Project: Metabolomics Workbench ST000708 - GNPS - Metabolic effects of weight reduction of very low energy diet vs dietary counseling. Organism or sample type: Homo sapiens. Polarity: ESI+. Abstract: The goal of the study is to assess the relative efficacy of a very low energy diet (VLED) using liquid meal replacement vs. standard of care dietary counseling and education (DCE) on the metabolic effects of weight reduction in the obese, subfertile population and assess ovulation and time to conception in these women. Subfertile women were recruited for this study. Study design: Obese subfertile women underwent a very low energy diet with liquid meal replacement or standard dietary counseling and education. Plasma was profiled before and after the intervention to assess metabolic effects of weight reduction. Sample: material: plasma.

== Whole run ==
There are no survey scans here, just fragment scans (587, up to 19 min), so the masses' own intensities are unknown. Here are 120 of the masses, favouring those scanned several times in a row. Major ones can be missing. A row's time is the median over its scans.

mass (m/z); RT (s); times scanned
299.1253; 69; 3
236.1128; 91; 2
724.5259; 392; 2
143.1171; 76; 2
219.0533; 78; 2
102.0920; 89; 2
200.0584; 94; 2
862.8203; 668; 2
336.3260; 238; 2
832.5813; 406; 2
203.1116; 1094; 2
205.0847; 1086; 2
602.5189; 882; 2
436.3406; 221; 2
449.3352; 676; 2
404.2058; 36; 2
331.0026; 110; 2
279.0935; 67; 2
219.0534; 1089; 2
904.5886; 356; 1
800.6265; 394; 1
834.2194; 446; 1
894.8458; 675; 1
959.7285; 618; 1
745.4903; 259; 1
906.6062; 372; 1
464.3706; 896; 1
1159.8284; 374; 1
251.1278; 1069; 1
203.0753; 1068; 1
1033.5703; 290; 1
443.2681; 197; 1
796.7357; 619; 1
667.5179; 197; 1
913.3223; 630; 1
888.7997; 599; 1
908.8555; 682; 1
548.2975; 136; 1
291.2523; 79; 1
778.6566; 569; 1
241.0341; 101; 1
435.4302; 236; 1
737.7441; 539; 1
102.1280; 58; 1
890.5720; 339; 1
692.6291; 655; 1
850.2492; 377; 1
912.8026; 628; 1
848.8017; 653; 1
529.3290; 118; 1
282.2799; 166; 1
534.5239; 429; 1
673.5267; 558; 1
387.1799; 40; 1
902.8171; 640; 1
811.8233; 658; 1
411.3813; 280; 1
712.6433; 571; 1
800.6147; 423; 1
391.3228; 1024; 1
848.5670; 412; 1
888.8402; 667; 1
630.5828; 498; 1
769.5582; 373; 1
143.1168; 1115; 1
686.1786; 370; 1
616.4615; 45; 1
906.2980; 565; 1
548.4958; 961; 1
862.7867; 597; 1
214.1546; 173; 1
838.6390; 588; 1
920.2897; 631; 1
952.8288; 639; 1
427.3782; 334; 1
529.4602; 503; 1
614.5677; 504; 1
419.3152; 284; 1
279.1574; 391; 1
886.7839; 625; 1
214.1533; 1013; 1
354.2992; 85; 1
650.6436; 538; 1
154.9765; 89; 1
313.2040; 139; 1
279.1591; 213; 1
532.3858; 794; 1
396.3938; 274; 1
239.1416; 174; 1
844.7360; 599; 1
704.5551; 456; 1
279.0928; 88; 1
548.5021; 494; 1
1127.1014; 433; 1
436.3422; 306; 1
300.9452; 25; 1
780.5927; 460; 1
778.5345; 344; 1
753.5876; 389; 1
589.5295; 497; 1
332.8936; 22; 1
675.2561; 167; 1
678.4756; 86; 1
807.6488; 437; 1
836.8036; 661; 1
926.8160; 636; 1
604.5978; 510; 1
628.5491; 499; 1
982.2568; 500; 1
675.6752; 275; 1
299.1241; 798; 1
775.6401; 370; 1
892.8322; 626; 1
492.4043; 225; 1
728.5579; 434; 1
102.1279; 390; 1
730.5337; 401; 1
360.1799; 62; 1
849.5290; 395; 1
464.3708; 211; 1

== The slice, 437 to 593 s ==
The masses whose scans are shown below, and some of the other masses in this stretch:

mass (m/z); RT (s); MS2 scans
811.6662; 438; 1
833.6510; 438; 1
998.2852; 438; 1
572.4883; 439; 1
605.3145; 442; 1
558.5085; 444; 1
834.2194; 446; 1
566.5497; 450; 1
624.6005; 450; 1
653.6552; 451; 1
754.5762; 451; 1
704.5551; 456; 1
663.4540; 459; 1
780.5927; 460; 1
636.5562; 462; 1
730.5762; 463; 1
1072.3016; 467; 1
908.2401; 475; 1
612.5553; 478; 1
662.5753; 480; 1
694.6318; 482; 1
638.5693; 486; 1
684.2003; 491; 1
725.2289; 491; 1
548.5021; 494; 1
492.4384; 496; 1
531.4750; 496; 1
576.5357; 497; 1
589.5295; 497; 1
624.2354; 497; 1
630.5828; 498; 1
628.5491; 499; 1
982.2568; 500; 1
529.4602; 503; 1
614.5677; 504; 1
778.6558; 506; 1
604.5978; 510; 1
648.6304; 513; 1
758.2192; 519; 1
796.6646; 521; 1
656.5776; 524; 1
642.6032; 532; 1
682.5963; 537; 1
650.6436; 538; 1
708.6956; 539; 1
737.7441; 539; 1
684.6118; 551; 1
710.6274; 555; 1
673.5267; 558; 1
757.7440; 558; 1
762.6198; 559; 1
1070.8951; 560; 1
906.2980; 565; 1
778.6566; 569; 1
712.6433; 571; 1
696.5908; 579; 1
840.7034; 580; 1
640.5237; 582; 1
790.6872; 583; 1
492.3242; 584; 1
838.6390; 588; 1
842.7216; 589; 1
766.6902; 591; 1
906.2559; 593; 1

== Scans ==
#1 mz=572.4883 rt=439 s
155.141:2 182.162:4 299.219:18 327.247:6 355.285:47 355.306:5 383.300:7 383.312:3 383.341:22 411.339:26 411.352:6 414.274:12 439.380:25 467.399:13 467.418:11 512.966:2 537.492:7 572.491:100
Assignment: Ion formula probably C33H66NO6+.
Peaks:
- 355.285: C21H39O4+
- 439.380: C27H51O4+ (C6H15NO2 lost)
- 572.491: precursor

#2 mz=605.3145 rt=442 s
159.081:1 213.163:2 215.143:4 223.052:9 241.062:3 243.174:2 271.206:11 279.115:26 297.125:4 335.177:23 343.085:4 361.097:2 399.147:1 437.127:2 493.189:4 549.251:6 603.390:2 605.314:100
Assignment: [M+H]+ of C33H50O6P2. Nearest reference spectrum Bis (2,4-di-tert-butylphenyl) pentaerythritol diphosphite, CC(C)(C)c1ccc(OP2OCC3(CO2)COP(Oc2ccc(C(C)(C)C)cc2C(C)(C)C)OC3)c(C(C)(C)C)c1; the fit is partial, so an isomer is as likely.
Peaks:
- 159.081: C11H11O+
- 213.163: C16H21+
- 215.143: C15H19O+
- 223.052: C11H12O3P+
- 243.174: C17H23O+
- 271.206: C19H27O+
- 279.115: C15H20O3P+
- 335.177: C19H28O3P+
- 605.314: precursor

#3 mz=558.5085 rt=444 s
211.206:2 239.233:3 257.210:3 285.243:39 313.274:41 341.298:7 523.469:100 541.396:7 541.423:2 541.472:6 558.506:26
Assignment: DG 14:0_16:0, C33H64O5, [M+NH4]+; diacylglycerol by its class-specific fragments. The spectrum gives chain length, not branching or attachment site.
Peaks:
- 285.243: C17H33O3+
- 313.274: C19H37O3+
- 523.469: C33H63O4+ (H2O + NH3 lost)
- 558.506: precursor

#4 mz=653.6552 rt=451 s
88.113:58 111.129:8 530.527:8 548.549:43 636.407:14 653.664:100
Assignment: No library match. Ranked ion formulas (unconfirmed): C41H85N2O3+, score 0.24. Small ions: 88.113 C5H14N+.

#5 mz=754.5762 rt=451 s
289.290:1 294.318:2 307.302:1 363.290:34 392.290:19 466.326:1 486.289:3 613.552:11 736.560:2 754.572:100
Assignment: Tentatively the lipid PE O-38:4 (C43H80NO7P, [M+H]+).
Peaks:
- 307.302: C21H39O+
- 363.290: C23H39O3+
- 392.290: C20H43NO4P+
- 613.552: C41H73O3+ (C2H8NO4P lost)
- 736.560: C43H79NO6P+ (H2O lost)
- 754.572: precursor

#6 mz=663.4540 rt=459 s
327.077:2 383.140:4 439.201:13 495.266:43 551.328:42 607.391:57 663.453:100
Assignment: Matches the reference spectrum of Tris(2,4-di-tert-butylphenyl)phosphate. Formula C42H63O4P, ion [M+H]+, structure CC(C)(C)c1ccc(OP(=O)(Oc2ccc(C(C)(C)C)cc2C(C)(C)C)Oc2ccc(C(C)(C)C)cc2C(C)(C)C)c(C(C)(C)C)c1.
Peaks:
- 383.140: C22H24O4P+
- 439.201: C26H32O4P+
- 495.266: C30H40O4P+ (C12H24 lost)
- 551.328: C34H48O4P+ (C8H16 lost)
- 607.391: C38H56O4P+ (C4H8 lost)
- 663.453: precursor

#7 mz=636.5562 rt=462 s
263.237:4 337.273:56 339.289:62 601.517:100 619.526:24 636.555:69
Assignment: Level 3: DG 18:1_18:2 | C39H70O5 | [M+NH4]+. Double-bond positions are not determined.
Peaks:
- 337.273: C21H37O3+
- 339.289: C21H39O3+
- 601.517: C39H69O4+ (H2O + NH3 lost)
- 619.526: C39H71O5+ (NH3 lost)
- 636.555: precursor

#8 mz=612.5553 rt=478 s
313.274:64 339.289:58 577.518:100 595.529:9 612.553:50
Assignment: Fragments are those of a diacylglycerol. Mass fits DG 16:0_18:1, C37H70O5, as [M+NH4]+.
Peaks:
- 313.274: C19H37O3+
- 339.289: C21H39O3+
- 577.518: C37H69O4+ (H2O + NH3 lost)
- 595.529: C37H71O5+ (NH3 lost)
- 612.553: precursor

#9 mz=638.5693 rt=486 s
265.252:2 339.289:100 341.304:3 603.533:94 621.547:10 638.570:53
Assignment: DG 18:1_18:1, C39H72O5, [M+NH4]+; diacylglycerol by its class-specific fragments. Double-bond positions are not determined.
Peaks:
- 339.289: C21H39O3+
- 603.533: C39H71O4+ (H2O + NH3 lost)
- 621.547: C39H73O5+ (NH3 lost)
- 638.570: precursor

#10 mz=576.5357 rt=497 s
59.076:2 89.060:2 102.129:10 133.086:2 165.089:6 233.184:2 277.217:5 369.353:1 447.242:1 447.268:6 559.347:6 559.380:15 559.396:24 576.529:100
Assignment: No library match. No formula scored well. Small ions: 102.129 C6H16N+, 89.060 C4H9O2+.

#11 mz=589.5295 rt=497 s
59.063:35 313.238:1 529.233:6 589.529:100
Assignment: Composition C37H69N2O3+; not identified further. This ion alone may not settle the call.

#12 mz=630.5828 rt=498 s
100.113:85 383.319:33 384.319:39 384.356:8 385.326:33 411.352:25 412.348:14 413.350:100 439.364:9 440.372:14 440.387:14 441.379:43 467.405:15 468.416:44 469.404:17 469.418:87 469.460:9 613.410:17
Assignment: Ion formula probably C39H77NNaO3+. This ion alone may not settle the call.

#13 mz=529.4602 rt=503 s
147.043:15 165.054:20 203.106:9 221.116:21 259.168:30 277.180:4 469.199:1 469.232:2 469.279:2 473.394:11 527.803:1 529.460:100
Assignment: Tentatively CCCCCCCCCCCCCCCCCCOC(=O)C=Cc1cc(C(C)(C)C)c(O)c(C(C)(C)C)c1 or a related isomer (C35H60O3, [M+H]+).
Peaks:
- 147.043: C9H7O2+
- 165.054: C9H9O3+
- 203.106: C13H15O2+
- 221.116: C13H17O3+
- 259.168: C17H23O2+
- 277.180: C17H25O3+
- 529.460: precursor

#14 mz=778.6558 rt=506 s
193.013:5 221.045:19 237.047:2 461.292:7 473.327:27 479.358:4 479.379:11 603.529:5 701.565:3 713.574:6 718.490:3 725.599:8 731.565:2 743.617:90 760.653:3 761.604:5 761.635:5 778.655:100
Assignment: Ion formula probably C47H88NO7+.
Peaks:
- 193.013: C9H5O5+
- 221.045: C11H9O5+
- 743.617: C47H83O6+ (H2O + NH3 lost)
- 761.635: C47H85O7+ (NH3 lost)
- 778.655: precursor

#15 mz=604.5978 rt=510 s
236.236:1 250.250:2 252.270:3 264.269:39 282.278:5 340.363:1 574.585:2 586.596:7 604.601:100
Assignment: Likely the lipid Cer 40:1;O2 (C40H79NO3, [M+H-H2O]+).
Peaks:
- 252.270: C17H34N+
- 264.269: C18H34N+
- 282.278: C18H36NO+
- 586.596: C40H76NO+ (H2O lost)
- 604.601: precursor

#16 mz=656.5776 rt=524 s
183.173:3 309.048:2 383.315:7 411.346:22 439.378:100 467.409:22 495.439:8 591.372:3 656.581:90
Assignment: [M+NH4]+ of TG 36:0, C39H74O6 (rule-based lipid annotation). Only the total of carbons and double bonds is known.
Peaks:
- 383.315: C23H43O4+
- 411.346: C25H47O4+
- 439.378: C27H51O4+
- 467.409: C29H55O4+ (C10H23NO2 lost)
- 495.439: C31H59O4+ (C8H19NO2 lost)
- 656.581: precursor

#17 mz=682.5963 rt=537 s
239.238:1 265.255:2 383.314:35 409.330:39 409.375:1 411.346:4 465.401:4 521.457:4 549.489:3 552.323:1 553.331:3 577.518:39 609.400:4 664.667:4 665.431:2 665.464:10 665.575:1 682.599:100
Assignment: [M+NH4]+ of TG 38:1, C41H76O6 (rule-based lipid annotation). Sum composition; the individual chains are not resolved.
Peaks:
- 383.314: C23H43O4+
- 409.330: C25H45O4+
- 411.346: C25H47O4+
- 521.457: C33H61O4+ (C8H19NO2 lost)
- 549.489: C35H65O4+ (C6H15NO2 lost)
- 577.518: C37H69O4+ (C4H11NO2 lost)
- 682.599: precursor

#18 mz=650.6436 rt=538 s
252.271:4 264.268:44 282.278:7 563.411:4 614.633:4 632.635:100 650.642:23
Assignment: The fragments point to ceramide: Cer 18:1;O2/24:0, C42H83NO3, [M+H]+.
Peaks:
- 264.268: C18H34N+
- 282.278: C18H36NO+
- 632.635: C42H82NO2+ (H2O lost)
- 650.642: precursor

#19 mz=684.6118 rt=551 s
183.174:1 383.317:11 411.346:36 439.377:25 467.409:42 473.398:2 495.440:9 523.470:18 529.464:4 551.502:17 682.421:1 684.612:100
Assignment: triacylglycerol; TG 38:0; C41H78O6; [M+NH4]+.
Peaks:
- 383.317: C23H43O4+
- 411.346: C25H47O4+
- 439.377: C27H51O4+
- 467.409: C29H55O4+
- 495.440: C31H59O4+ (C10H23NO2 lost)
- 523.470: C33H63O4+ (C8H19NO2 lost)
- 551.502: C35H67O4+ (C6H15NO2 lost)
- 684.612: precursor

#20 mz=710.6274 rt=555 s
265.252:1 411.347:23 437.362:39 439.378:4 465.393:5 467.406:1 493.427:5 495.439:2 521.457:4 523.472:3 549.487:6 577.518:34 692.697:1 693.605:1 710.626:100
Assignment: triacylglycerol; TG 40:1; C43H80O6; [M+NH4]+.
Peaks:
- 411.347: C25H47O4+
- 437.362: C27H49O4+
- 439.378: C27H51O4+
- 465.393: C29H53O4+
- 493.427: C31H57O4+
- 495.439: C31H59O4+
- 521.457: C33H61O4+ (C10H23NO2 lost)
- 523.472: C33H63O4+ (C10H21NO2 lost)
- 549.487: C35H65O4+ (C8H19NO2 lost)
- 577.518: C37H69O4+ (C6H15NO2 lost)
- 710.626: precursor

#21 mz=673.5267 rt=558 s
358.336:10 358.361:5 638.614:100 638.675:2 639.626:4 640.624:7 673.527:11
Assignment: Likely inorganic or metal-containing ion.

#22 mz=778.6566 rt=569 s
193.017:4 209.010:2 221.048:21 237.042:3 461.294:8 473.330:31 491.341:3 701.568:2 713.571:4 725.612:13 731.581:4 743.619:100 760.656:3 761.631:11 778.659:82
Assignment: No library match. No formula scored well. Mass differences fit NH3 to 761.631, H2O + NH3 to 743.619.

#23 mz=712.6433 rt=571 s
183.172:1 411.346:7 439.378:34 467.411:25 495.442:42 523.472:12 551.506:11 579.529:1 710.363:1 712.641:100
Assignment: Level 3: TG 40:0 | C43H82O6 | [M+NH4]+.
Peaks:
- 411.346: C25H47O4+
- 439.378: C27H51O4+
- 467.411: C29H55O4+
- 495.442: C31H59O4+
- 523.472: C33H63O4+ (C10H23NO2 lost)
- 551.506: C35H67O4+ (C8H19NO2 lost)
- 712.641: precursor

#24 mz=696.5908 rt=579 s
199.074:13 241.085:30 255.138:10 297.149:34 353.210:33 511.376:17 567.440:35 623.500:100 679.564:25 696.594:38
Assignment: Ion formula probably C45H78NO4+.
Peaks:
- 199.074: C13H11O2+
- 241.085: C15H13O3+
- 255.138: C17H19O2+
- 297.149: C19H21O3+
- 353.210: C23H29O3+
- 511.376: C33H51O4+ (C12H27N lost)
- 567.440: C37H59O4+ (C8H19N lost)
- 623.500: C41H67O4+ (C4H11N lost)
- 679.564: C45H75O4+ (NH3 lost)
- 696.594: precursor

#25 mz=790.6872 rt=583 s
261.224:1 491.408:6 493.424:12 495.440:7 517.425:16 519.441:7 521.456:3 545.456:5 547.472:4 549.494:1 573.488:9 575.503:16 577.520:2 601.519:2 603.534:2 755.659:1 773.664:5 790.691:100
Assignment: Lipid: TG 46:3 (C49H88O6, [M+NH4]+).
Peaks:
- 491.408: C31H55O4+
- 493.424: C31H57O4+
- 495.440: C31H59O4+
- 517.425: C33H57O4+
- 519.441: C33H59O4+
- 521.456: C33H61O4+
- 545.456: C35H61O4+
- 547.472: C35H63O4+
- 573.488: C37H65O4+
- 575.503: C37H67O4+
- 577.520: C37H69O4+
- 601.519: C39H69O4+ (C10H23NO2 lost)
- 603.534: C39H71O4+ (C10H21NO2 lost)
- 755.659: C49H87O5+ (H2O + NH3 lost)
- 773.664: C49H89O6+ (NH3 lost)
- 790.691: precursor

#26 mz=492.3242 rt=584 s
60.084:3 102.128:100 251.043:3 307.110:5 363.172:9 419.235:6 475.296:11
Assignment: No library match. Ranked ion formulas (unconfirmed): C27H46N3O3S+, score 0.58; C30H42N3O3+, score 0.11. Assuming C27H46N3O3S+: assigned ions: 475.296 C27H43N2O3S+, 419.235 C23H35N2O3S+, 363.172 C19H27N2O3S+, 307.110 C15H19N2O3S+, 102.128 C6H16N+.

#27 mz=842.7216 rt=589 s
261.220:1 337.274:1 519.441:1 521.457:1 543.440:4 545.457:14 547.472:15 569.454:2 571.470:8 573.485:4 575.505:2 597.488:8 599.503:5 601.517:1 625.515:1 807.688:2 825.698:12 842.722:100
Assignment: Level 3: TG 50:5 | C53H92O6 | [M+NH4]+.
Peaks:
- 261.220: C18H29O+
- 519.441: C33H59O4+
- 521.457: C33H61O4+
- 543.440: C35H59O4+
- 545.457: C35H61O4+
- 547.472: C35H63O4+
- 569.454: C37H61O4+
- 571.470: C37H63O4+
- 573.485: C37H65O4+
- 575.505: C37H67O4+
- 597.488: C39H65O4+
- 599.503: C39H67O4+
- 601.517: C39H69O4+
- 625.515: C41H69O4+
- 807.688: C53H91O5+ (H2O + NH3 lost)
- 825.698: C53H93O6+ (NH3 lost)
- 842.722: precursor

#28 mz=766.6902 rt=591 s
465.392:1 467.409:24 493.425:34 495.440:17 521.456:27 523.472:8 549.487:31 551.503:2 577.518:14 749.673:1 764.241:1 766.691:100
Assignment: Level 3: TG 44:1 | C47H88O6 | [M+NH4]+.
Peaks:
- 467.409: C29H55O4+
- 493.425: C31H57O4+
- 495.440: C31H59O4+
- 521.456: C33H61O4+
- 523.472: C33H63O4+
- 549.487: C35H65O4+
- 551.503: C35H67O4+
- 577.518: C37H69O4+ (C10H23NO2 lost)
- 766.691: precursor

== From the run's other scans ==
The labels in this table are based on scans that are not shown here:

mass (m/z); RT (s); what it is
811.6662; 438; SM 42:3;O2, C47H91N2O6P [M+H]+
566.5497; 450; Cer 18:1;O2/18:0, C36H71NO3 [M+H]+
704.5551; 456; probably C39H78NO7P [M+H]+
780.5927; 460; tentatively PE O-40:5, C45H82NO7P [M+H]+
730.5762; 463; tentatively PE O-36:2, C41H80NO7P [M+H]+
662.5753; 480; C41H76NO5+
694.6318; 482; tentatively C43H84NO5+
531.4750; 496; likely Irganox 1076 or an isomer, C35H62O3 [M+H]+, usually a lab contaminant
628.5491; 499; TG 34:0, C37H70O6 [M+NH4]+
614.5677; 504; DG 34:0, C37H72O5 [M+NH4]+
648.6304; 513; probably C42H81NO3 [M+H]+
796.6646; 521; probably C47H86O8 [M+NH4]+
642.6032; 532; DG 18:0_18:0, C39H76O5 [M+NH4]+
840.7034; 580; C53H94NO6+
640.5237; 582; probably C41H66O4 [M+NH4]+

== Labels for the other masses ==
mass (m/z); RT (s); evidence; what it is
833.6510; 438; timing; probably [M+Na]+ of the molecule that gives 811.6662 (SM 42:3;O2)
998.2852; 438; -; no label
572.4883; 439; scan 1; tentatively C33H66NO6+
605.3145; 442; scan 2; tentatively Bis (2,4-di-tert-butylphenyl) pentaerythritol diphosphite or an isomer, C33H50O6P2 [M+H]+, usually a lab contaminant
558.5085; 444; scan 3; DG 14:0_16:0, C33H64O5 [M+NH4]+
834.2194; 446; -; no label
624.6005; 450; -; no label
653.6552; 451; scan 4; no label
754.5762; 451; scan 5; tentatively PE O-38:4, C43H80NO7P [M+H]+
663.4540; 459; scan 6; putatively Tris(2,4-di-tert-butylphenyl)phosphate, C42H63O4P [M+H]+, usually a lab contaminant
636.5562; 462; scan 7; DG 18:1_18:2, C39H70O5 [M+NH4]+
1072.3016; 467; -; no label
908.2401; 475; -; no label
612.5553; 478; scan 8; DG 16:0_18:1, C37H70O5 [M+NH4]+
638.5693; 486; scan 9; DG 18:1_18:1, C39H72O5 [M+NH4]+
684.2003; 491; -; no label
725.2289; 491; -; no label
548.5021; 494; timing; probably [M+NH4]+ of the molecule that gives 531.4750 (likely Irganox 1076 or an isomer), usually a lab contaminant
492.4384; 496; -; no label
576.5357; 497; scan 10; no label
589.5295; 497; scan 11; probably C37H69N2O3+
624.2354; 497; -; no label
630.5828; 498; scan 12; tentatively C39H77NNaO3+
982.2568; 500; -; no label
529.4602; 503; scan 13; tentatively CCCCCCCCCCCCCCCCCCOC(=O)C=Cc1cc(C(C)(C)C)c(O)c(C(C)(C)C)c1 or an isomer, C35H60O3 [M+H]+, usually a lab contaminant
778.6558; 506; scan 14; tentatively C47H88NO7+
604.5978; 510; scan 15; likely Cer 40:1;O2, C40H79NO3 [M+H-H2O]+
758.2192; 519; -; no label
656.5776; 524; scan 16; TG 36:0, C39H74O6 [M+NH4]+
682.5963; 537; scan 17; TG 38:1, C41H76O6 [M+NH4]+
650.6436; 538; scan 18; Cer 18:1;O2/24:0, C42H83NO3 [M+H]+
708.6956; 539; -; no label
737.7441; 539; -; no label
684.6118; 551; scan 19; TG 38:0, C41H78O6 [M+NH4]+
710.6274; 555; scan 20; TG 40:1, C43H80O6 [M+NH4]+
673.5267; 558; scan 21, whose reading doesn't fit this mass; no label
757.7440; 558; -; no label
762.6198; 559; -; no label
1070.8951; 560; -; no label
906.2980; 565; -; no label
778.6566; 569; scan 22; no label
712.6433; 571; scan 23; TG 40:0, C43H82O6 [M+NH4]+
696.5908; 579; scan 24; tentatively C45H78NO4+
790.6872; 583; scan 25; TG 46:3, C49H88O6 [M+NH4]+
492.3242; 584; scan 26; no label
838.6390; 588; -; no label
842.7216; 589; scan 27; TG 50:5, C53H92O6 [M+NH4]+
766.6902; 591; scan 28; TG 44:1, C47H88O6 [M+NH4]+
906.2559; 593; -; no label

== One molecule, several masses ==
- At 438 s, 2 masses probably come from one molecule, SM 42:3;O2 (C47H91N2O6P): 811.6662 [M+H]+ and 833.6510 [M+Na]+.
- At 496 s, 2 masses probably come from one molecule, likely Irganox 1076 or an isomer (C35H62O3), usually a lab contaminant: 531.4750 [M+H]+ and 548.5021 [M+NH4]+.